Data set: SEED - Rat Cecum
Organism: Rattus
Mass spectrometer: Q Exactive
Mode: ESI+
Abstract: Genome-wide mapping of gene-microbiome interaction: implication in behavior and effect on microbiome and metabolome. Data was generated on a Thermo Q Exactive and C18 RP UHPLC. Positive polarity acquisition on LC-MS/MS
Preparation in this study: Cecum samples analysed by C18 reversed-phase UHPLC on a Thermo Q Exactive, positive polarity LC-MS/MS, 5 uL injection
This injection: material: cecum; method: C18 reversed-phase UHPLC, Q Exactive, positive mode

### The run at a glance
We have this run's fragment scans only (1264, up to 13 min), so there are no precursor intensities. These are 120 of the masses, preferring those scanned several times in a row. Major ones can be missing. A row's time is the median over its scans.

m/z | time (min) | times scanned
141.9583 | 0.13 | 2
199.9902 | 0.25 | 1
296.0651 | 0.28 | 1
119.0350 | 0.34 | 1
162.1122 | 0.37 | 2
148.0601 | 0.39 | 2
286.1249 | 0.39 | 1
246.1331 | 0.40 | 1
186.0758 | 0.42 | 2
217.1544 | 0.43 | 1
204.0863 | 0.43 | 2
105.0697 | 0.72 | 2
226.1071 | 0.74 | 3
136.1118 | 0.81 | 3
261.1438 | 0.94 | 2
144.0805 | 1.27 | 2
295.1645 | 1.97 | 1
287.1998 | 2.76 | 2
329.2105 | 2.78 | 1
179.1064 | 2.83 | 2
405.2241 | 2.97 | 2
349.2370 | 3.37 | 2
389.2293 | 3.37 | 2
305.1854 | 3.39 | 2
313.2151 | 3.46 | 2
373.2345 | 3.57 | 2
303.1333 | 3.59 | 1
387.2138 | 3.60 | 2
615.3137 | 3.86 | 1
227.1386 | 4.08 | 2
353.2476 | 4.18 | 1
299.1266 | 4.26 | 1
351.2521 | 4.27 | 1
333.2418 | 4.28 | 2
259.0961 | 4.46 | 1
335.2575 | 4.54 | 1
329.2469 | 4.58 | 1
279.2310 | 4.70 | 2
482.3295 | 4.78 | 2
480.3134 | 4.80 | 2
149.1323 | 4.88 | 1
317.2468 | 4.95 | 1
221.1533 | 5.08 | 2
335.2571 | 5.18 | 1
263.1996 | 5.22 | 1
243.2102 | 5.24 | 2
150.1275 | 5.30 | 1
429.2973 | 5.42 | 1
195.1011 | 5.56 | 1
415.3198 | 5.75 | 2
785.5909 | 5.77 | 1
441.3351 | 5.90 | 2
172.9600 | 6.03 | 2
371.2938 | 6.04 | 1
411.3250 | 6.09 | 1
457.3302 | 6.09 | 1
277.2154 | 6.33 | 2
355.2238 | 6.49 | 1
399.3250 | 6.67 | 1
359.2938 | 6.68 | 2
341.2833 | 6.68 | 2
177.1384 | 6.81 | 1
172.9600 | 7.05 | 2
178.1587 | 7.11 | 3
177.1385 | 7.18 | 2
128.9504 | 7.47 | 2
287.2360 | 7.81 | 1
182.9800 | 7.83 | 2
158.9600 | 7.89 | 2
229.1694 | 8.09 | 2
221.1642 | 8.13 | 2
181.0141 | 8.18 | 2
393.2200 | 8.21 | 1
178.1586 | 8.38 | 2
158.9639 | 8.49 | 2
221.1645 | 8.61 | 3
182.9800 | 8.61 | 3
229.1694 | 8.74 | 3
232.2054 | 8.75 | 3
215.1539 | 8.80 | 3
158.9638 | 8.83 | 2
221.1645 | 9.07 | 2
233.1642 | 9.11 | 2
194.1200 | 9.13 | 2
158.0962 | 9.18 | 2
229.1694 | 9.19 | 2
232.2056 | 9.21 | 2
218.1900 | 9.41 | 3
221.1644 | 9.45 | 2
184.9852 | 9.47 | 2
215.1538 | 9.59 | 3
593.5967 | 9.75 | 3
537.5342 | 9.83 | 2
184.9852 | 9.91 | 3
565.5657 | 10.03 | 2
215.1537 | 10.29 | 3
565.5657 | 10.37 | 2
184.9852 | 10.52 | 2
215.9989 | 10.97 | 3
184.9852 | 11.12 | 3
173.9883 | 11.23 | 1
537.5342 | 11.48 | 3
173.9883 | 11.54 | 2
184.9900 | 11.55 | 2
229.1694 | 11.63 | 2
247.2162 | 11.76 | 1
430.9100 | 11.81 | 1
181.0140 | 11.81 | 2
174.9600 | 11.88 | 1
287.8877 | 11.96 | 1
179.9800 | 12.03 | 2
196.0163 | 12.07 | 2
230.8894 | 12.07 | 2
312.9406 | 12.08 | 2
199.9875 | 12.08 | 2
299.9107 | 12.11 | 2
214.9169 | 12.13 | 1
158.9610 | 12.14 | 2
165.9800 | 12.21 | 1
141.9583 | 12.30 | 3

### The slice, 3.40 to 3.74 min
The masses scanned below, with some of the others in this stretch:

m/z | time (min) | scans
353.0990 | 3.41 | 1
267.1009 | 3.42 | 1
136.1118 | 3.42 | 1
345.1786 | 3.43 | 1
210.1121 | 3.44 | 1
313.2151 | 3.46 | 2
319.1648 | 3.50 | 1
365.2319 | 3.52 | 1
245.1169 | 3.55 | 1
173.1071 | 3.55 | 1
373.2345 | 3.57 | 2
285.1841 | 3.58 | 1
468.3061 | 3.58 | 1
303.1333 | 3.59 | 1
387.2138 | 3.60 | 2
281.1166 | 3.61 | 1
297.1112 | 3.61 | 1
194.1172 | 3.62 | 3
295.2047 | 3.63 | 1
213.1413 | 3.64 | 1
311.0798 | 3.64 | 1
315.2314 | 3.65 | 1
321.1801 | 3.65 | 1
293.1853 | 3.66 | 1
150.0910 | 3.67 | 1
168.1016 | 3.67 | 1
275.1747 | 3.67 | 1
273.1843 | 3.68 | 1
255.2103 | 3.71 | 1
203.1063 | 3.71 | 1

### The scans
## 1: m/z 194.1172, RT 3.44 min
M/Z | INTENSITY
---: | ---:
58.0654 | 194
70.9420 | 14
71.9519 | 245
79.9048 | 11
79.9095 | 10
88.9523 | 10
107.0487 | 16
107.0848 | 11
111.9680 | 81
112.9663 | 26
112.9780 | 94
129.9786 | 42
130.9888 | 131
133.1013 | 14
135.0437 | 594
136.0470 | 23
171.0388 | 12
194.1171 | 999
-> Precursor loses C3H9N to 135.0437. C11H16NO2+; most likely C11H16NO2 as [M]+. No structure assigned. Confidence 0.81.
Possible structures for C11H16NO2 [M]+ (probability): (4-carboxyphenyl)methyl-trimethylazanium, C[N+](C)(C)Cc1ccc(C(=O)O)cc1, p=0.48; (3-carboxyphenyl)methyl-trimethylazanium, C[N+](C)(C)Cc1cccc(C(=O)O)c1, p=0.03; something else, p=0.49

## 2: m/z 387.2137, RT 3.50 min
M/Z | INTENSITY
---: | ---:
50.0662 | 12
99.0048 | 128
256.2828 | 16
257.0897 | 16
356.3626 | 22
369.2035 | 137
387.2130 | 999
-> Precursor loses H2O to 369.2035. Ion formula probably C21H32NaO5+. Confidence 0.83.

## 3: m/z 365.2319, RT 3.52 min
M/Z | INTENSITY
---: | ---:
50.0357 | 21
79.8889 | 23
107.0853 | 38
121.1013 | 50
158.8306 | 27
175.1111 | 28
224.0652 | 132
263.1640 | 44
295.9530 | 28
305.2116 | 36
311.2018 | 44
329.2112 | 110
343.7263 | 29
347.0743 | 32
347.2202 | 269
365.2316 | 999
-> Precursor loses 2 H2O to 329.2112, C2H4O2 to 305.2116. Fragments: 347.2202 C21H31O4+, 329.2112 C21H29O3+. Tentatively Tetrahydrocortisone, CC12CCC(O)CC1CCC1C2C(=O)CC2(C)C1CCC2(O)C(=O)CO (C21H32O5, [M+H]+). Confidence 0.64. Class: Steroids and steroid derivatives.
Possible structures for C21H32O5 [M+H]+ (probability): Tetrahydrocortisone, CC12CCC(O)CC1CCC1C2C(=O)CC2(C)C1CCC2(O)C(=O)CO, p=0.64; CC12CCC(=O)CC1CCC1C2C(=O)CC2(C)C1CCC2(O)C(O)CO, p=0.03; something else, p=0.33

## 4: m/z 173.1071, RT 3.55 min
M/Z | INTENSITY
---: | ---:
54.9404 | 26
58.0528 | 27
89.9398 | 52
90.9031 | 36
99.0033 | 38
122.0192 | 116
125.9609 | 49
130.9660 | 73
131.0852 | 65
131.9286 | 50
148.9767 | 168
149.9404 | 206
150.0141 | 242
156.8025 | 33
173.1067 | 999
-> Likely inorganic or metal-containing ion. This scan alone may not settle the call. Confidence 0.78.

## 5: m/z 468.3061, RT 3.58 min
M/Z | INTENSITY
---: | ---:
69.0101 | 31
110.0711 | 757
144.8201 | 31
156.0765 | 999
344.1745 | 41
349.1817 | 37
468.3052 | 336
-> Peaks explained: 156.0765 C6H10N3O2+, 110.0711 C5H8N3+. Ion formula probably C24H42N3O6+. Confidence 0.65.

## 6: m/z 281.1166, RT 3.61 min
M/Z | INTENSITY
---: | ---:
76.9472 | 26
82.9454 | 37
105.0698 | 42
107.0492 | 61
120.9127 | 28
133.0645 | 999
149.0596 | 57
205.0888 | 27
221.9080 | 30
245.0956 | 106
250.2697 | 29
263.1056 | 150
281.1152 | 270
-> Assigned ions: 263.1056 C18H15O2+, 245.0956 C18H13O+, 133.0645 C9H9O+, 107.0492 C7H7O+. Ion formula C18H17O3+; adduct and structure open. Confidence 0.98. Class: Furanoid lignans.

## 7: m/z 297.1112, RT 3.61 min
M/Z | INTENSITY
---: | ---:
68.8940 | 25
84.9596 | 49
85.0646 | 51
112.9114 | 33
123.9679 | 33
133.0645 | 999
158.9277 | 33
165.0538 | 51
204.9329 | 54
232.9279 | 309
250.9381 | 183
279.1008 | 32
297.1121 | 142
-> Ion formula C18H17O4+; adduct and structure open. This scan alone may not settle the call. Confidence 0.98.
Possible structures for C18H18O5 [M+H-H2O]+ (probability): 5-Hydroxyenterolactone, O=C1OCC(Cc2cccc(O)c2)C1Cc1cc(O)cc(O)c1, p=0.09; 4-Hydroxyenterolactone, O=C1OCC(Cc2cccc(O)c2)C1Cc1ccc(O)c(O)c1, p=0.03; something else, p=0.88

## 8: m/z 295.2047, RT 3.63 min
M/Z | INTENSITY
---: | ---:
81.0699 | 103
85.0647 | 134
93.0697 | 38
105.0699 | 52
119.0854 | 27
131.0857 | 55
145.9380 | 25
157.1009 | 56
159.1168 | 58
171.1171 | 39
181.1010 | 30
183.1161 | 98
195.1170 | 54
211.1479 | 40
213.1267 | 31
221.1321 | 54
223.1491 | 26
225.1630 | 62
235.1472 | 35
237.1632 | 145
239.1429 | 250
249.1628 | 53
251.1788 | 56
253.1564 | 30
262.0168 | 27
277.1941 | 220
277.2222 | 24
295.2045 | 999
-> Fragments: 277.1941 C21H25+, 239.1429 C17H19O+, 237.1632 C18H21+, 85.0647 C5H9O+. Ion formula C21H27O+; adduct and structure open. Confidence 1.00. Class: Steroids and steroid derivatives.

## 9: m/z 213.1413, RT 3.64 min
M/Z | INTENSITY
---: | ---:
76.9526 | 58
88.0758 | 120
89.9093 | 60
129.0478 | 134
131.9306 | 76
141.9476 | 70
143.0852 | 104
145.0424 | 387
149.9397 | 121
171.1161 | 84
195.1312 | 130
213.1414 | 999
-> Likely inorganic or metal-containing ion. This scan alone may not settle the call. Confidence 0.78.

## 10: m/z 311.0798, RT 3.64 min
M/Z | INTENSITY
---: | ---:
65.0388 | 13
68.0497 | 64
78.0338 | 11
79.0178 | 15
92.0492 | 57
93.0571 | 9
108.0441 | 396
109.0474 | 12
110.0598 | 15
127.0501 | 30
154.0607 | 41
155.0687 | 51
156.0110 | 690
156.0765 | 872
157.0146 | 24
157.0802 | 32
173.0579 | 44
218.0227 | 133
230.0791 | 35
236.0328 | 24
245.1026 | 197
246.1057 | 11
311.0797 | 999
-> Fragments: 245.1026 C12H13N4O2+, 218.0227 C6H8N3O4S+, 156.0765 C6H10N3O2+, 156.0110 C6H6NO2S+, 108.0441 C6H6NO+, 92.0492 C6H6N+. Neutral formula C12H14N4O4S ([M+H]+); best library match Sulfadimethoxine, SMILES COc1cc(NS(=O)(=O)c2ccc(N)cc2)nc(OC)n1. The spectrum does not separate it from Sulfadoxine (COc1ncnc(NS(=O)(=O)c2ccc(N)cc2)c1OC). Belongs to Benzene and substituted derivatives.

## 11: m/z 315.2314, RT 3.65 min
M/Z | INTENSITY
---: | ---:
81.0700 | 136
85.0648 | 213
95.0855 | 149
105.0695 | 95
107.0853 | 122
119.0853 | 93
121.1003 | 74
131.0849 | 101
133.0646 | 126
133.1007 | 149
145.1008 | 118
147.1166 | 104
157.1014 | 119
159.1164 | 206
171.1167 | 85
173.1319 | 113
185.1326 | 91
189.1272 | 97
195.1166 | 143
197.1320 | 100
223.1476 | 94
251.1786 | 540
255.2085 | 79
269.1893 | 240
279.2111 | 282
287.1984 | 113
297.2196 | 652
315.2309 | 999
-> Precursor loses 2 H2O to 279.2111, C2H6O to 269.1893. Peaks explained: 279.2111 C21H27+, 269.1893 C19H25O+, 251.1786 C19H23+. Ion formula C21H31O2+; adduct and structure open. Confidence 1.00. Class: Steroids and steroid derivatives.
Possible structures (probability): 7-Dehydropregnenolone, CC(=O)C1CCC2C3=CC=C4CC(O)CCC4(C)C3CCC12C as [M+H]+, p=0.23; Alfaxalone, CC(=O)C1CCC2C3CCC4CC(O)CCC4(C)C3C(=O)CC12C as [M+H-H2O]+, p=0.14; 7alpha-hydroxypregnenolone, CC(=O)C1CCC2C3C(O)C=C4CC(O)CCC4(C)C3CCC12C as [M+H-H2O]+, p=0.03; something else, p=0.60

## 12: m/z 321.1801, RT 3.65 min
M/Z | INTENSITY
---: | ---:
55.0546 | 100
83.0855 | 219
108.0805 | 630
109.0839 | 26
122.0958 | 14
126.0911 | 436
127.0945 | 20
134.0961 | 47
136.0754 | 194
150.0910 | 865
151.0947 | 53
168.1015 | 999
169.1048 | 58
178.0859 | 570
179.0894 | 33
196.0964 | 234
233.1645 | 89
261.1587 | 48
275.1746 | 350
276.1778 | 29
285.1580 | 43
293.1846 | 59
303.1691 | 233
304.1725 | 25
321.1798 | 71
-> Fragments: 178.0859 C10H12NO2+, 168.1015 C9H14NO2+, 150.0910 C9H12NO+, 108.0805 C7H10N+. C17H25N2O4+; most likely C17H24N2O4 as [M+H]+. No structure assigned. Confidence 0.92.

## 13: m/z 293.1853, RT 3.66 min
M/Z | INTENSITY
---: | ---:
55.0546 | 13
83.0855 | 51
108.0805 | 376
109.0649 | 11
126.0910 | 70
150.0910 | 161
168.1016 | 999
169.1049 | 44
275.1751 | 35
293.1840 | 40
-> Assigned ions: 168.1016 C9H14NO2+, 150.0910 C9H12NO+, 108.0805 C7H10N+. Ion formula C16H25N2O3+; adduct and structure open. Confidence 0.98.

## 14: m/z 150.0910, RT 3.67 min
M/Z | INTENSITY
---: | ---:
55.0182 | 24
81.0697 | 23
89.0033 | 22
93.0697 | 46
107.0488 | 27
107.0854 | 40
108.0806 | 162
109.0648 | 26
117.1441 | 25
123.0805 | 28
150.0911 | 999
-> Ion formula C9H12NO+; adduct and structure open. Confidence 1.00.

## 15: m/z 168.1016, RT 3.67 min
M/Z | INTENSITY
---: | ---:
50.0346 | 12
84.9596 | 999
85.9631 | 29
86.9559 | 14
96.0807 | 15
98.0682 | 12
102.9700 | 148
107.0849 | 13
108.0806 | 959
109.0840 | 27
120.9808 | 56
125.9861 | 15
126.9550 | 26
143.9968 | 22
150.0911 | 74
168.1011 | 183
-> Precursor loses C2H4O2 to 108.0806. Assigned product ions: 150.0911 C9H12NO+, 108.0806 C7H10N+. Ion formula probably C9H14NO2+. Much of the strong signal is not assigned to this ion.

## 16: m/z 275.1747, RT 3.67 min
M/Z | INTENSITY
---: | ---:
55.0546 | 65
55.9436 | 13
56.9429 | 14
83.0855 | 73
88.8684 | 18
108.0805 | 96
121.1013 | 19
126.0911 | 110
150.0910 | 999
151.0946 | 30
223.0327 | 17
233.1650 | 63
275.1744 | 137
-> Fragment formulas: 150.0910 C9H12NO+, 126.0911 C7H12NO+, 108.0805 C7H10N+, 83.0855 C6H11+. Ion formula probably C16H23N2O2+. Confidence 0.73.

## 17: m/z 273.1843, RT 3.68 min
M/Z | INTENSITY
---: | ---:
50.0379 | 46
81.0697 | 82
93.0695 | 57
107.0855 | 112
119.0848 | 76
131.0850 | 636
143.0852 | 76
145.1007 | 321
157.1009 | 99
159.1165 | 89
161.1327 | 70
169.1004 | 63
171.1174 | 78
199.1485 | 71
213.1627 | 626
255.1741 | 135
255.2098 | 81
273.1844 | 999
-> Assigned product ions: 213.1627 C16H21+, 145.1007 C11H13+, 131.0850 C10H11+. Ion formula C18H25O2+; adduct and structure open. Confidence 1.00.

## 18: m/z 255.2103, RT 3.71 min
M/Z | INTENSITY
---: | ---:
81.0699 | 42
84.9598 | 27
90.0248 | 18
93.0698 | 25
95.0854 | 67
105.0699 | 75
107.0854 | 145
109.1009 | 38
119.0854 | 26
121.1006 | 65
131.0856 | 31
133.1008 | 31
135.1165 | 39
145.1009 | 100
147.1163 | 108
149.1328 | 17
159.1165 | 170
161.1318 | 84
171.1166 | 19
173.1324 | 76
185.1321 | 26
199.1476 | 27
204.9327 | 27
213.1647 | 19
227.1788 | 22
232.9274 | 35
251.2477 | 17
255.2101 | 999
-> Assigned ions: 159.1165 C12H15+, 147.1163 C11H15+, 145.1009 C11H13+, 107.0854 C8H11+. Ion formula C19H27+; adduct and structure open. Confidence 1.00.
Possible structures for C19H30O2 [M+H-2H2O]+ (probability): CC12C=CCC1C1C(O)CC3CC(O)CCC3(C)C1CC2, p=0.10; something else, p=0.90

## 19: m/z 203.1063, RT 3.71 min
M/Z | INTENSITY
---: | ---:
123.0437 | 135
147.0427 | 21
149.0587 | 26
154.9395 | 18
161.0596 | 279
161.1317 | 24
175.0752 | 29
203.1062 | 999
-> Fragments: 175.0752 C11H11O2+, 161.0596 C10H9O2+, 123.0437 C7H7O2+. Ion formula C13H15O2+; adduct and structure open. Confidence 0.99.
Possible structures for C13H16O3 [M+H-H2O]+ (probability): spiro[3,4-dihydrochromene-2,1'-cyclopentane]-4,7-diol, Oc1ccc2c(c1)OC1(CCCC1)CC2O, p=0.10; something else, p=0.90

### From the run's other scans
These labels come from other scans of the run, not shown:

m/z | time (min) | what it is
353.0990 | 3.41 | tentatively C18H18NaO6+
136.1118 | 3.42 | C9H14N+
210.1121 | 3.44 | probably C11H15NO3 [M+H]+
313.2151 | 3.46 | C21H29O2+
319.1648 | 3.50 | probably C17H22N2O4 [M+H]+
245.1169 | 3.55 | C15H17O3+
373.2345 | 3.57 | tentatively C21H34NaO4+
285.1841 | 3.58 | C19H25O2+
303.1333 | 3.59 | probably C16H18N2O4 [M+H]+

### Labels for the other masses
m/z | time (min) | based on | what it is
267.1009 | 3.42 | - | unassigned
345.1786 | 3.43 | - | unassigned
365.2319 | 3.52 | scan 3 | tentatively Tetrahydrocortisone, C21H32O5 [M+H]+
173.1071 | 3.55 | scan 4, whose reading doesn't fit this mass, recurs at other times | unassigned (perhaps background, or a peak's tail)
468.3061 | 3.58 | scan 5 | tentatively C24H42N3O6+
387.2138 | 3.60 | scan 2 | tentatively C21H32NaO5+
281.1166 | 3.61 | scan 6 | C18H17O3+
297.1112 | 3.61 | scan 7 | probably C18H17O4+
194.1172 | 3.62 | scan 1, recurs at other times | probably C11H16NO2 [M]+ (perhaps background, or a peak's tail)
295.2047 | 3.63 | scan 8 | C21H27O+
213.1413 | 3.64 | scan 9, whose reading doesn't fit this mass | unassigned
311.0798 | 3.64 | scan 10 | putatively Sulfadimethoxine or an isomer, C12H14N4O4S [M+H]+, often an added standard
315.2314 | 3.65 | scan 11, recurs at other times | C21H31O2+ (perhaps background, or a peak's tail)
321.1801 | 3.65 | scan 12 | probably C17H24N2O4 [M+H]+
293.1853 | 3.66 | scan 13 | C16H25N2O3+
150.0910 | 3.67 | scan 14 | C9H12NO+
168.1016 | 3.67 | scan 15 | tentatively C9H14NO2+ (the spectrum may be mixed)
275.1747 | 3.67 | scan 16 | tentatively C16H23N2O2+
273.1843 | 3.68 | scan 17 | C18H25O2+
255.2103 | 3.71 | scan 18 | C19H27+
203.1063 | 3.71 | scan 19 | C13H15O2+